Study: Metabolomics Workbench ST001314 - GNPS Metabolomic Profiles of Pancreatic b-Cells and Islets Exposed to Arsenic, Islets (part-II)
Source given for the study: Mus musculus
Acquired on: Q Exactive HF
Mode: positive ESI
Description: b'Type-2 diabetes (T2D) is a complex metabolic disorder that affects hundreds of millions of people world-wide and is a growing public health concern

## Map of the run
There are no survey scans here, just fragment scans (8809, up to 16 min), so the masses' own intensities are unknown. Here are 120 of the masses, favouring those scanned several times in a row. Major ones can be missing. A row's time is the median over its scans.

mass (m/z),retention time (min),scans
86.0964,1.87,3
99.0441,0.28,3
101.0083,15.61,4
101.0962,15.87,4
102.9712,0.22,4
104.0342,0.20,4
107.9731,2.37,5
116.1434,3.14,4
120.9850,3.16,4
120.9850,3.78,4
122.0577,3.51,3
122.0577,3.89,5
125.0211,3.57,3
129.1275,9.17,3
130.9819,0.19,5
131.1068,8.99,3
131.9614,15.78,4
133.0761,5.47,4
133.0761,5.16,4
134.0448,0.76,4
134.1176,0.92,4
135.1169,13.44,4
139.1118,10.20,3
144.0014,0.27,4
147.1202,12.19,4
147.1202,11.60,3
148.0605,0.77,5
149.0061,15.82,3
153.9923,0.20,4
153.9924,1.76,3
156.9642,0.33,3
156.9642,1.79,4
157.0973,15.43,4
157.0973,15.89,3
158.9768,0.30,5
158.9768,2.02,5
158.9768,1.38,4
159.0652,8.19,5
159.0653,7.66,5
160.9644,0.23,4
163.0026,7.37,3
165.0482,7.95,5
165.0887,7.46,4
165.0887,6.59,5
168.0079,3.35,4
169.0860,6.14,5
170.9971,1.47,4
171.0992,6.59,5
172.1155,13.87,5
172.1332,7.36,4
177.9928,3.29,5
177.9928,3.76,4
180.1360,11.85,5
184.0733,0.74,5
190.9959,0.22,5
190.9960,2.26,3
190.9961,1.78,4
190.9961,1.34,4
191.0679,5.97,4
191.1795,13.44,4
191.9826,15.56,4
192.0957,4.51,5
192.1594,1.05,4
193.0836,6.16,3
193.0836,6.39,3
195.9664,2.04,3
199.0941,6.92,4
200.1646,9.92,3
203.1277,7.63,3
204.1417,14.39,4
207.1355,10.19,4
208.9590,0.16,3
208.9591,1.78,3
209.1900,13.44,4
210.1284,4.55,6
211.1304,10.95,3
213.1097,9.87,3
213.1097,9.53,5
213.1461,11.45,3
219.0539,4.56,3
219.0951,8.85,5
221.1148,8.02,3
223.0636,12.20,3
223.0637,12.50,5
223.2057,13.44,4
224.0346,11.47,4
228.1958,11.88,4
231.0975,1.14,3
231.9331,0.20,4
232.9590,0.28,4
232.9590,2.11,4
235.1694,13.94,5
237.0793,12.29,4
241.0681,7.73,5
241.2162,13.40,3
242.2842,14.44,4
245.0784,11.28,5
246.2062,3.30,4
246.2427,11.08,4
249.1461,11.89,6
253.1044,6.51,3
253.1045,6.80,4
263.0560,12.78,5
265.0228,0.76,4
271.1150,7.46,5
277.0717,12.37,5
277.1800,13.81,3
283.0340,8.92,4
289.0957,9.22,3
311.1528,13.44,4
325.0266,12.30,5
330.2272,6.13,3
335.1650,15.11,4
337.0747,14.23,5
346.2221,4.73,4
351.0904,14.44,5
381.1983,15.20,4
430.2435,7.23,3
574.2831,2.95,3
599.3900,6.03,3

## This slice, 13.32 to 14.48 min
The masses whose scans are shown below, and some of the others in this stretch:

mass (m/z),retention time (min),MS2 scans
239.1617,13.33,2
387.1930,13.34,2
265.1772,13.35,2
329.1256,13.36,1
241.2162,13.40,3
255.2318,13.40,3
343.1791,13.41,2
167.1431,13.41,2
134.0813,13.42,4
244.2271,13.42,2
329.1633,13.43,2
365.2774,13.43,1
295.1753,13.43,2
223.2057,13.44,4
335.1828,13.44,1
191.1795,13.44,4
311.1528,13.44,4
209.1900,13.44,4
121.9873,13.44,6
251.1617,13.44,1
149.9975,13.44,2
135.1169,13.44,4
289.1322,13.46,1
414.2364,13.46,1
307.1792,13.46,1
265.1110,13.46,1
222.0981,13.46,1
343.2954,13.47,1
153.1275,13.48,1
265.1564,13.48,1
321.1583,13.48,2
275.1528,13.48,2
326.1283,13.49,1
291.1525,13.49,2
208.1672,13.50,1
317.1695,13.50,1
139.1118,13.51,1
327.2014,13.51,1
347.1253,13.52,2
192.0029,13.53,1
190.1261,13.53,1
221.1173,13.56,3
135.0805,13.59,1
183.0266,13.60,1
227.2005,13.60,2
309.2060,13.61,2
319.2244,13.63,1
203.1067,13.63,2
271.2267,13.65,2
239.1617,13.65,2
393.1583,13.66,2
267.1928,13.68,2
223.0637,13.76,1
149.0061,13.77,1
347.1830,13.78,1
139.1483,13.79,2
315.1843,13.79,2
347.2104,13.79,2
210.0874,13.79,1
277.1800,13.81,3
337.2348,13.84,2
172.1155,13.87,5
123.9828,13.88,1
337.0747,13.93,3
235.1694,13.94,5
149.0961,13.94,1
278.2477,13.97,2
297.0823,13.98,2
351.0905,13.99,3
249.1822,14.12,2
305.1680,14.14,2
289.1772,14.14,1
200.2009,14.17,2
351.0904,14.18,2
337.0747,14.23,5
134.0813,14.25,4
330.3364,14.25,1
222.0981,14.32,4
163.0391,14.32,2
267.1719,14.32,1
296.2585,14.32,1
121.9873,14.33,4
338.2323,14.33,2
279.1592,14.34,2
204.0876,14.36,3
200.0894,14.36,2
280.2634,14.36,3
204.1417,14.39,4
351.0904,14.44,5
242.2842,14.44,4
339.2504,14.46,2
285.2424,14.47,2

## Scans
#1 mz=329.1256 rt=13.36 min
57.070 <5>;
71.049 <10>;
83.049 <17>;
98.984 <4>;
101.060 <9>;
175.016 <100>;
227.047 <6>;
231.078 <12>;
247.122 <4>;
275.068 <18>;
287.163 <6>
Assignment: No confident formula. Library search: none.

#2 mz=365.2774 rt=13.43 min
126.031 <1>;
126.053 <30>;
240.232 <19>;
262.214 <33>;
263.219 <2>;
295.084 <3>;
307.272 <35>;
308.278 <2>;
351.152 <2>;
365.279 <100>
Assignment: [M+Na]+ of C19H38N2O3: Lauramidopropyl betaine, CCCCCCCCCCCC(=O)NCCC[N+](C)(C)CC(=O)[O-], or an isomer much like it. Likely class: Carboxylic acids and derivatives.
Annotated peaks: m/z 365.279 C19H38N2NaO3+ precursor; m/z 307.272 C17H36N2NaO+ (C2H2O2 lost); m/z 262.214 C15H29NNaO+; m/z 240.232 C15H30NO+; m/z 126.053 C4H9NNaO2+

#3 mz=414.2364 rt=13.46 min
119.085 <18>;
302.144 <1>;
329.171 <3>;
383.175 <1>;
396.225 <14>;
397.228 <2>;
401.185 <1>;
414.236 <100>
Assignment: Precursor loses H2O to 396.225. Candidate ion formulas, none certain: C24H30F2N3O+, score 0.89; C21H33N3NaO4+, score 0.08. Top candidate: [M+H]+ of C24H29F2N3O. Assuming C24H30F2N3O+: assigned product ions: 396.225 C24H28F2N3+, 329.171 C21H23F2O+, 119.085 C9H11+. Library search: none.

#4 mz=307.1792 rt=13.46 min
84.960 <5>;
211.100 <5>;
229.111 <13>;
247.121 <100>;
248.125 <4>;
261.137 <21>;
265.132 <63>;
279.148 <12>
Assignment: Likely metal adduct ion.

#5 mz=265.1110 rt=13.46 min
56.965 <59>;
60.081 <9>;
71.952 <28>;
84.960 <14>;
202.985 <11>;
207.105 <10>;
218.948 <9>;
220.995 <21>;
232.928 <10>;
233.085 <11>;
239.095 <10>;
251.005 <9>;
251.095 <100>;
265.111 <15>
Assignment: Precursor loses CH4O to 233.085. No confident formula. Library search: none.

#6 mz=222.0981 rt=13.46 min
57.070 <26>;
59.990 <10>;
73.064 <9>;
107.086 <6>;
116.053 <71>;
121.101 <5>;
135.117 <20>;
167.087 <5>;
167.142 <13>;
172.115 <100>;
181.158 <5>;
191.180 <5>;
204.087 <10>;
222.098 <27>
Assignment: Tentatively hydroxy N,N-dibutylcarbamodithioate, CCCCN(CCCC)C(=S)SO (C9H19NOS2, [M+H]+). Likely class: Organonitrogen compounds.
Annotated peaks: m/z 222.098 C9H20NOS2+ precursor; m/z 204.087 C9H18NS2+ (H2O lost); m/z 172.115 C9H18NS+ (H2OS lost); m/z 121.101 C9H13+; m/z 116.053 C5H10NS+; m/z 107.086 C8H11+; m/z 73.064 C4H9O+; m/z 59.990 CH2NS+; m/z 57.070 C4H9+
Ranked candidates for C9H19NOS2 [M+H]+: hydroxy N,N-dibutylcarbamodithioate, CCCCN(CCCC)C(=S)SO, p=0.56; not listed, p=0.44

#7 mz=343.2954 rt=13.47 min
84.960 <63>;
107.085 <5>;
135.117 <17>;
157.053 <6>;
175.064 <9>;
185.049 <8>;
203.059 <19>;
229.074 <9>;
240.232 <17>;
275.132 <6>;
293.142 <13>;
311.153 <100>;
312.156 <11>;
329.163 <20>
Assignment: Appears at about the same time as scan 2, and together they fit one molecule, C19H38N2O3, as [M+Na]+ there and [M+H]+ here. That would make the ion C19H39N2O3+.

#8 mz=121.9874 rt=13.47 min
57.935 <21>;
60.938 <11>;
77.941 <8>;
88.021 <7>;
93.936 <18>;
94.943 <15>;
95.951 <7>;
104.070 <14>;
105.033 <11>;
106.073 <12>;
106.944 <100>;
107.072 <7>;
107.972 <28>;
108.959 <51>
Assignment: Likely inorganic or metal-containing ion.

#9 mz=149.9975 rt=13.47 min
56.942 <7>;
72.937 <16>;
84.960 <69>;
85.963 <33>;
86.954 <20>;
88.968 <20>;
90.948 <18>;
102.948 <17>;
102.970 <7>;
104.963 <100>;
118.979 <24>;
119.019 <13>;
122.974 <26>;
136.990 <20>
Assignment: Likely inorganic or metal-containing ion.

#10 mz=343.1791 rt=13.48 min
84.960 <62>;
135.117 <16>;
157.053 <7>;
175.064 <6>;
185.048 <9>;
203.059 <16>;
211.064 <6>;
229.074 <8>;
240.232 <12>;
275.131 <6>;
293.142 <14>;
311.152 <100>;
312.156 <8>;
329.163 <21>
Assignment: Precursor loses CH4O to 311.152. No confident formula. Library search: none.

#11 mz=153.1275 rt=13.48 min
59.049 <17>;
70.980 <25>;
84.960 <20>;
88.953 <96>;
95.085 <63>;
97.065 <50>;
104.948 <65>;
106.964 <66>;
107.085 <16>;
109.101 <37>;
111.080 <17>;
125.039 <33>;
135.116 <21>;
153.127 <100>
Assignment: Ion C10H17O+, likely [M+H]+ of C10H16O; structure open.

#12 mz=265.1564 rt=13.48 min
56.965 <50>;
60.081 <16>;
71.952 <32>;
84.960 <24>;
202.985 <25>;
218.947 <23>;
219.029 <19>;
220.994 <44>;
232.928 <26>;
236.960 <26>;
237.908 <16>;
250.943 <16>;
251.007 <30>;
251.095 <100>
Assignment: Ion formula probably C14H26KO2+. This ion alone may not settle the call.

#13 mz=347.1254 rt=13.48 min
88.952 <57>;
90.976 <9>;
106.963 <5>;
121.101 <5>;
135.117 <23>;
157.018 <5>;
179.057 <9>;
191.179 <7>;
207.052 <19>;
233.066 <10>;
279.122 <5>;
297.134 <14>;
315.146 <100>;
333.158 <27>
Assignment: No confident formula. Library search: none.

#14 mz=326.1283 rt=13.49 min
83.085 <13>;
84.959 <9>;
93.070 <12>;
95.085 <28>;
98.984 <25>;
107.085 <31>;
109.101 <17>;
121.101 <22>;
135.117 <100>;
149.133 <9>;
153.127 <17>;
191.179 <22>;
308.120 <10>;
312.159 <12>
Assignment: No confident formula. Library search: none.

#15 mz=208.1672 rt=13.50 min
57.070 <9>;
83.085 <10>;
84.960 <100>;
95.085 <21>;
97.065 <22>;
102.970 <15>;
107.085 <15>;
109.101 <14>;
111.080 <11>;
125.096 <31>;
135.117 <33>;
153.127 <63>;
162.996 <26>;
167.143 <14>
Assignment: Ion C11H23NNaO+, likely [M+Na]+ of C11H23NO; structure open. This ion alone may not settle the call.
Annotated peaks: m/z 167.143 C11H19O+; m/z 153.127 C10H17O+; m/z 135.117 C10H15+; m/z 125.096 C8H13O+; m/z 111.080 C7H11O+; m/z 109.101 C8H13+; m/z 107.085 C8H11+; m/z 97.065 C6H9O+; m/z 95.085 C7H11+; m/z 83.085 C6H11+; m/z 57.070 C4H9+

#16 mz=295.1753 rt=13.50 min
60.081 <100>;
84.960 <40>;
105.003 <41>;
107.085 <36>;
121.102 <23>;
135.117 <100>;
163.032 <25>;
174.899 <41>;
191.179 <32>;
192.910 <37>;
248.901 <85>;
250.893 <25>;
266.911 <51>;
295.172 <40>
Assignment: No confident formula. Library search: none.

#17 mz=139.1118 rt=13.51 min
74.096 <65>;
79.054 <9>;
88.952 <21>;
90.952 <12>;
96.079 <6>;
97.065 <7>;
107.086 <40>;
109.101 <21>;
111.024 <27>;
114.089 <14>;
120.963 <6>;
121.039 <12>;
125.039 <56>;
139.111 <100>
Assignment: Ion formula probably C9H15O+.

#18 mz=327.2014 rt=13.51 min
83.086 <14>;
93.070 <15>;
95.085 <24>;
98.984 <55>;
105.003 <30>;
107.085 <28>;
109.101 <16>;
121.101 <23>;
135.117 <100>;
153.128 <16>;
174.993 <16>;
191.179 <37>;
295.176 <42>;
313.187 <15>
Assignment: Precursor loses CH4O to 295.176. No confident formula. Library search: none.

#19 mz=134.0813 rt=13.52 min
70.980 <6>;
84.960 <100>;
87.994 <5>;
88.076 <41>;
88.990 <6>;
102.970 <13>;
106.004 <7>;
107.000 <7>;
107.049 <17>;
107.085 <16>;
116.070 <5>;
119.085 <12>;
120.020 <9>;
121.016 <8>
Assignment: Ion C5H12NO3+, likely [M+H]+ of C5H11NO3; structure open. Some main peaks are unassigned, so the spectrum may be mixed.

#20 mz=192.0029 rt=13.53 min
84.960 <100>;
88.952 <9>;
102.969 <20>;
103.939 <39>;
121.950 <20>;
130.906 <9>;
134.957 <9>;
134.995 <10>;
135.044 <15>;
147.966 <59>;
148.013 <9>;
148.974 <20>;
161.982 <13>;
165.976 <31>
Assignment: Likely inorganic or metal-containing ion.

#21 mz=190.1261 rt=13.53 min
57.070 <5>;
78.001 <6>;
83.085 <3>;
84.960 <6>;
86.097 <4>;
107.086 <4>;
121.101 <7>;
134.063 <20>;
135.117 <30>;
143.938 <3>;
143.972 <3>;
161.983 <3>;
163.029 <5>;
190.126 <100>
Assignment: Ion formula probably C9H20NOS+.
Annotated peaks: m/z 190.126 C9H20NOS+ precursor; m/z 134.063 C5H12NOS+ (C4H8 lost); m/z 121.101 C9H13+; m/z 107.086 C8H11+; m/z 86.097 C5H12N+; m/z 83.085 C6H11+; m/z 78.001 CH4NOS+; m/z 57.070 C4H9+

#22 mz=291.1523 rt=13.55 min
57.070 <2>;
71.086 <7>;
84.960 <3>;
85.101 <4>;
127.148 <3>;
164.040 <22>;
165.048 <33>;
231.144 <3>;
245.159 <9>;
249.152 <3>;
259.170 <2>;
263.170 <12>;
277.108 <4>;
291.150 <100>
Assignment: No confident formula. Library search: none.

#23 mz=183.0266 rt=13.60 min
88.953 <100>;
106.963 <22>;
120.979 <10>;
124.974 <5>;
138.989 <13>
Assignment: Likely inorganic or metal-containing ion.

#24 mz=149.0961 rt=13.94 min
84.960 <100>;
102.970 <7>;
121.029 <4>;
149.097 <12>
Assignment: Ion formula probably C10H13O+. Some main peaks are unassigned, so the spectrum may be mixed.

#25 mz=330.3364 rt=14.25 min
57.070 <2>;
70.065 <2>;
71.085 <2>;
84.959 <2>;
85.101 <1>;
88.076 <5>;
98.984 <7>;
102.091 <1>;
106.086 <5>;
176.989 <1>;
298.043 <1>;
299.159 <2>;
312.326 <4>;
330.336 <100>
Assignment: Ion formula C20H44NO2+; adduct and structure open.
Annotated peaks: m/z 330.336 C20H44NO2+ precursor; m/z 312.326 C20H42NO+ (H2O lost); m/z 85.101 C6H13+; m/z 71.085 C5H11+; m/z 57.070 C4H9+

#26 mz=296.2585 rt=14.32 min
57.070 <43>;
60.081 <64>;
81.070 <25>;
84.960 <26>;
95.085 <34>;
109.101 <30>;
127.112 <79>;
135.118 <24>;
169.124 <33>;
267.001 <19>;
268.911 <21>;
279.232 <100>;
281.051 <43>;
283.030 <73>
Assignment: Precursor loses NH3 to 279.232. No confident formula. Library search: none.

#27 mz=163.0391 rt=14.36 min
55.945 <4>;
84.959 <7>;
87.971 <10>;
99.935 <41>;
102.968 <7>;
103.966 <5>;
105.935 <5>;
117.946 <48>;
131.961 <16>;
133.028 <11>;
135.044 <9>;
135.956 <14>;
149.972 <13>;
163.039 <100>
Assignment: Likely inorganic or metal-containing ion.

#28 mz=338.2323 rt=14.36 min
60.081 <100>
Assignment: Ion formula C19H32NO4+; adduct and structure open. A better scan would help confirm this.
Annotated peaks: m/z 60.081 C3H10N+

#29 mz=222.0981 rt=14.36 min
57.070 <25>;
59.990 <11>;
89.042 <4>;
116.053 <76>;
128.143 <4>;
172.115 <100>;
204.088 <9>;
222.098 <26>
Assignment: Tentatively hydroxy N,N-dibutylcarbamodithioate, CCCCN(CCCC)C(=S)SO (C9H19NOS2, [M+H]+). Likely class: Organonitrogen compounds.
Annotated peaks: m/z 222.098 C9H20NOS2+ precursor; m/z 204.088 C9H18NS2+ (H2O lost); m/z 172.115 C9H18NS+ (H2OS lost); m/z 128.143 C8H18N+ (CH2OS2 lost); m/z 116.053 C5H10NS+; m/z 89.042 C4H9S+; m/z 59.990 CH2NS+; m/z 57.070 C4H9+
Ranked candidates for C9H19NOS2 [M+H]+: hydroxy N,N-dibutylcarbamodithioate, CCCCN(CCCC)C(=S)SO, p=0.60; not listed, p=0.40

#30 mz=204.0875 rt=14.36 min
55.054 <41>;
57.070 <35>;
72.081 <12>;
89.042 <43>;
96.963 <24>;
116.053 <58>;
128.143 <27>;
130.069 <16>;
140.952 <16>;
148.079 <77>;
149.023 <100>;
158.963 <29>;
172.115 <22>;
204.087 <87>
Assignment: Ion formula C9H18NS2+; adduct and structure open. This ion alone may not settle the call.
Annotated peaks: m/z 204.087 C9H18NS2+ precursor; m/z 172.115 C9H18NS+ (S lost); m/z 130.069 C6H12NS+ (C3H6S lost); m/z 128.143 C8H18N+ (CS2 lost); m/z 116.053 C5H10NS+ (C4H8S lost); m/z 89.042 C4H9S+; m/z 72.081 C4H10N+; m/z 57.070 C4H9+; m/z 55.054 C4H7+

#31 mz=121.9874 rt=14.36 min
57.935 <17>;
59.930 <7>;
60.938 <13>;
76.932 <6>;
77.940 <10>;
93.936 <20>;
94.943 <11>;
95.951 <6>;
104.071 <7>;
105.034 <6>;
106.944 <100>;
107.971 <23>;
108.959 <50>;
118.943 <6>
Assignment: Likely inorganic or metal-containing ion.

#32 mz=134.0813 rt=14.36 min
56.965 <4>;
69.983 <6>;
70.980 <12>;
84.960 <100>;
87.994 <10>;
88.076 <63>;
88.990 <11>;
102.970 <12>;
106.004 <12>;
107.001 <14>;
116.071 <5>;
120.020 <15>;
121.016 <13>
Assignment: Ion C5H12NO3+, likely [M+H]+ of C5H11NO3; structure open. Some main peaks are unassigned, so the spectrum may be mixed.

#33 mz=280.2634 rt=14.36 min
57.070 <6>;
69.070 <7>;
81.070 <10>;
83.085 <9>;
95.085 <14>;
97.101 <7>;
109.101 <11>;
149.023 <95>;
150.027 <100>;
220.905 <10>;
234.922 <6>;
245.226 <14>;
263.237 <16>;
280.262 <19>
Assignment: Ion formula probably C18H34NO+. Some main peaks are unassigned, so the spectrum may be mixed.

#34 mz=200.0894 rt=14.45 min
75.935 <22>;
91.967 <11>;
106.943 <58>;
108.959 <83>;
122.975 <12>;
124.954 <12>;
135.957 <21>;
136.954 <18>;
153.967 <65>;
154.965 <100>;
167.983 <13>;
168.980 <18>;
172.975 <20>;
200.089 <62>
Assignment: Likely inorganic or metal-containing ion.

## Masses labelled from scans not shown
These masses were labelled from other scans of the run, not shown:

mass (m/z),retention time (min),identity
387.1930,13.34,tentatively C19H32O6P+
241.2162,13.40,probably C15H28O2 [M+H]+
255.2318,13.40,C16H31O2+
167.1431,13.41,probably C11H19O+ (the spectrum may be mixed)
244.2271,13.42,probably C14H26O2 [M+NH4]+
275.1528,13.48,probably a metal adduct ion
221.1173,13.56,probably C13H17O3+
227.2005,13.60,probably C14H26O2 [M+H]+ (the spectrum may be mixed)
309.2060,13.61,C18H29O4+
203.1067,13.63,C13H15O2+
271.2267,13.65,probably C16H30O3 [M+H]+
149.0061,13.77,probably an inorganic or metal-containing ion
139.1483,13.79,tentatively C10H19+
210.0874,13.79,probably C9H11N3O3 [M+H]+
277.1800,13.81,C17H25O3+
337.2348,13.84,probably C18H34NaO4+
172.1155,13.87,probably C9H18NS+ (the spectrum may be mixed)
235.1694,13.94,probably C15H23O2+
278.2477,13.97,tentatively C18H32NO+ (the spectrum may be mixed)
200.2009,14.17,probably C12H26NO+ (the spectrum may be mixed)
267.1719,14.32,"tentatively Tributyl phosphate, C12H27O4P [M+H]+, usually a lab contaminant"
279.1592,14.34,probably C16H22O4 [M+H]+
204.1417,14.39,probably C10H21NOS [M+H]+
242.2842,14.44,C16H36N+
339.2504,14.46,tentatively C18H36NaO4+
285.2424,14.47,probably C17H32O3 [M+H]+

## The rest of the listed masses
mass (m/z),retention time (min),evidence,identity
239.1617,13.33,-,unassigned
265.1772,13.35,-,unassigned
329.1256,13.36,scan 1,unassigned
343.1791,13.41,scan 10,unassigned
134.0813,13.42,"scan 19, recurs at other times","probably C5H11NO3 [M+H]+ (the spectrum may be mixed) (perhaps background, or a peak's tail)"
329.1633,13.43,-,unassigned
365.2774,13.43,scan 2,"Lauramidopropyl betaine or an isomer, C19H38N2O3 [M+Na]+, usually a lab contaminant"
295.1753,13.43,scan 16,unassigned
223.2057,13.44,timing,probably [M+H-H2O]+ of the molecule that gives 241.2162 (C15H28O2)
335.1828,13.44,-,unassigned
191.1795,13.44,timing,probably [M+H-2H2O]+ of the molecule that gives 244.2271 (C14H26O2)
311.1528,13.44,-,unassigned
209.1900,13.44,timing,probably [M+H-H2O]+ of the molecule that gives 244.2271 (C14H26O2)
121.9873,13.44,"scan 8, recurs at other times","probably an inorganic or metal-containing ion (perhaps background, or a peak's tail)"
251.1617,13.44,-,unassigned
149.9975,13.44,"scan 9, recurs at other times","probably an inorganic or metal-containing ion (perhaps background, or a peak's tail)"
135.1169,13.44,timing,probably [M+H-H2O]+ of the molecule that gives 153.1275 (C10H16O)
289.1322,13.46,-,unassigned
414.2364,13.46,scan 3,unassigned
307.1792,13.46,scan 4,probably a metal adduct ion
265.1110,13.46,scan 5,unassigned
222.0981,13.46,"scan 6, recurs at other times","tentatively hydroxy N,N-dibutylcarbamodithioate, C9H19NOS2 [M+H]+, usually a lab contaminant (perhaps background, or a peak's tail)"
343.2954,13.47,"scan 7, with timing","probably [M+H]+ of the molecule that gives 365.2774 (Lauramidopropyl betaine or an isomer), usually a lab contaminant"
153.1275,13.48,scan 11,probably C10H16O [M+H]+
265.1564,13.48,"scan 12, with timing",probably [M+K]+ of the molecule that gives 244.2271 (C14H26O2)
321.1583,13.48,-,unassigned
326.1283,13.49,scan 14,unassigned
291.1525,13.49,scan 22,unassigned
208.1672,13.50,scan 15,probably C11H23NO [M+Na]+
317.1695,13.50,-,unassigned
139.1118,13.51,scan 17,tentatively C9H15O+
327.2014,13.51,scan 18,unassigned
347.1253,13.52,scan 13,unassigned
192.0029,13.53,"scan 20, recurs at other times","probably an inorganic or metal-containing ion (perhaps background, or a peak's tail)"
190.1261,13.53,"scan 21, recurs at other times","tentatively C9H20NOS+ (perhaps background, or a peak's tail)"
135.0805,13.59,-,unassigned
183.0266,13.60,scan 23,probably an inorganic or metal-containing ion
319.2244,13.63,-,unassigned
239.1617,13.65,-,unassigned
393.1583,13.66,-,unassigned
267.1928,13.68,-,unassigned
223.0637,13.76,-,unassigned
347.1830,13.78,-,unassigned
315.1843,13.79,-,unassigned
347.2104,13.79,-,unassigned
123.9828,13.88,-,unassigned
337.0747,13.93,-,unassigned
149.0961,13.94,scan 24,tentatively C10H13O+ (the spectrum may be mixed)
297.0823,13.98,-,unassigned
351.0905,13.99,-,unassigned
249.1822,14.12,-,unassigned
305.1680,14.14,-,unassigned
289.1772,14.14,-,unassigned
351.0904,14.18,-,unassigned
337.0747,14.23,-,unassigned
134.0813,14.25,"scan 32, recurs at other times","probably C5H11NO3 [M+H]+ (the spectrum may be mixed) (perhaps background, or a peak's tail)"
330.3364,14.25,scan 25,C20H44NO2+
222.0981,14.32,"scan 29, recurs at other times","tentatively hydroxy N,N-dibutylcarbamodithioate, C9H19NOS2 [M+H]+, usually a lab contaminant (perhaps background, or a peak's tail)"
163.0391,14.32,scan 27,probably an inorganic or metal-containing ion
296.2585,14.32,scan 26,unassigned
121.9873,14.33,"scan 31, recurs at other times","probably an inorganic or metal-containing ion (perhaps background, or a peak's tail)"
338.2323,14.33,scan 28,probably C19H32NO4+
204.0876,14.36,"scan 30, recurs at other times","probably C9H18NS2+ (perhaps background, or a peak's tail)"
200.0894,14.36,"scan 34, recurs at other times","probably an inorganic or metal-containing ion (perhaps background, or a peak's tail)"
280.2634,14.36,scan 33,tentatively C18H34NO+ (the spectrum may be mixed)
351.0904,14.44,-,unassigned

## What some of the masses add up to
- At 13.40 min, 2 masses probably come from one molecule, C15H28O2: 241.2162 [M+H]+ and 223.2057 [M+H-H2O]+.
- At 13.42 min, 4 masses probably come from one molecule, C14H26O2: 244.2271 [M+NH4]+, 265.1564 [M+K]+, 209.1900 [M+H-H2O]+ and 191.1795 [M+H-2H2O]+.
- At 13.43 min, 2 masses probably come from one molecule, Lauramidopropyl betaine or an isomer (C19H38N2O3), usually a lab contaminant: 365.2774 [M+Na]+ and 343.2954 [M+H]+.
- At 13.48 min, 2 masses probably come from one molecule, C10H16O: 153.1275 [M+H]+ and 135.1169 [M+H-H2O]+.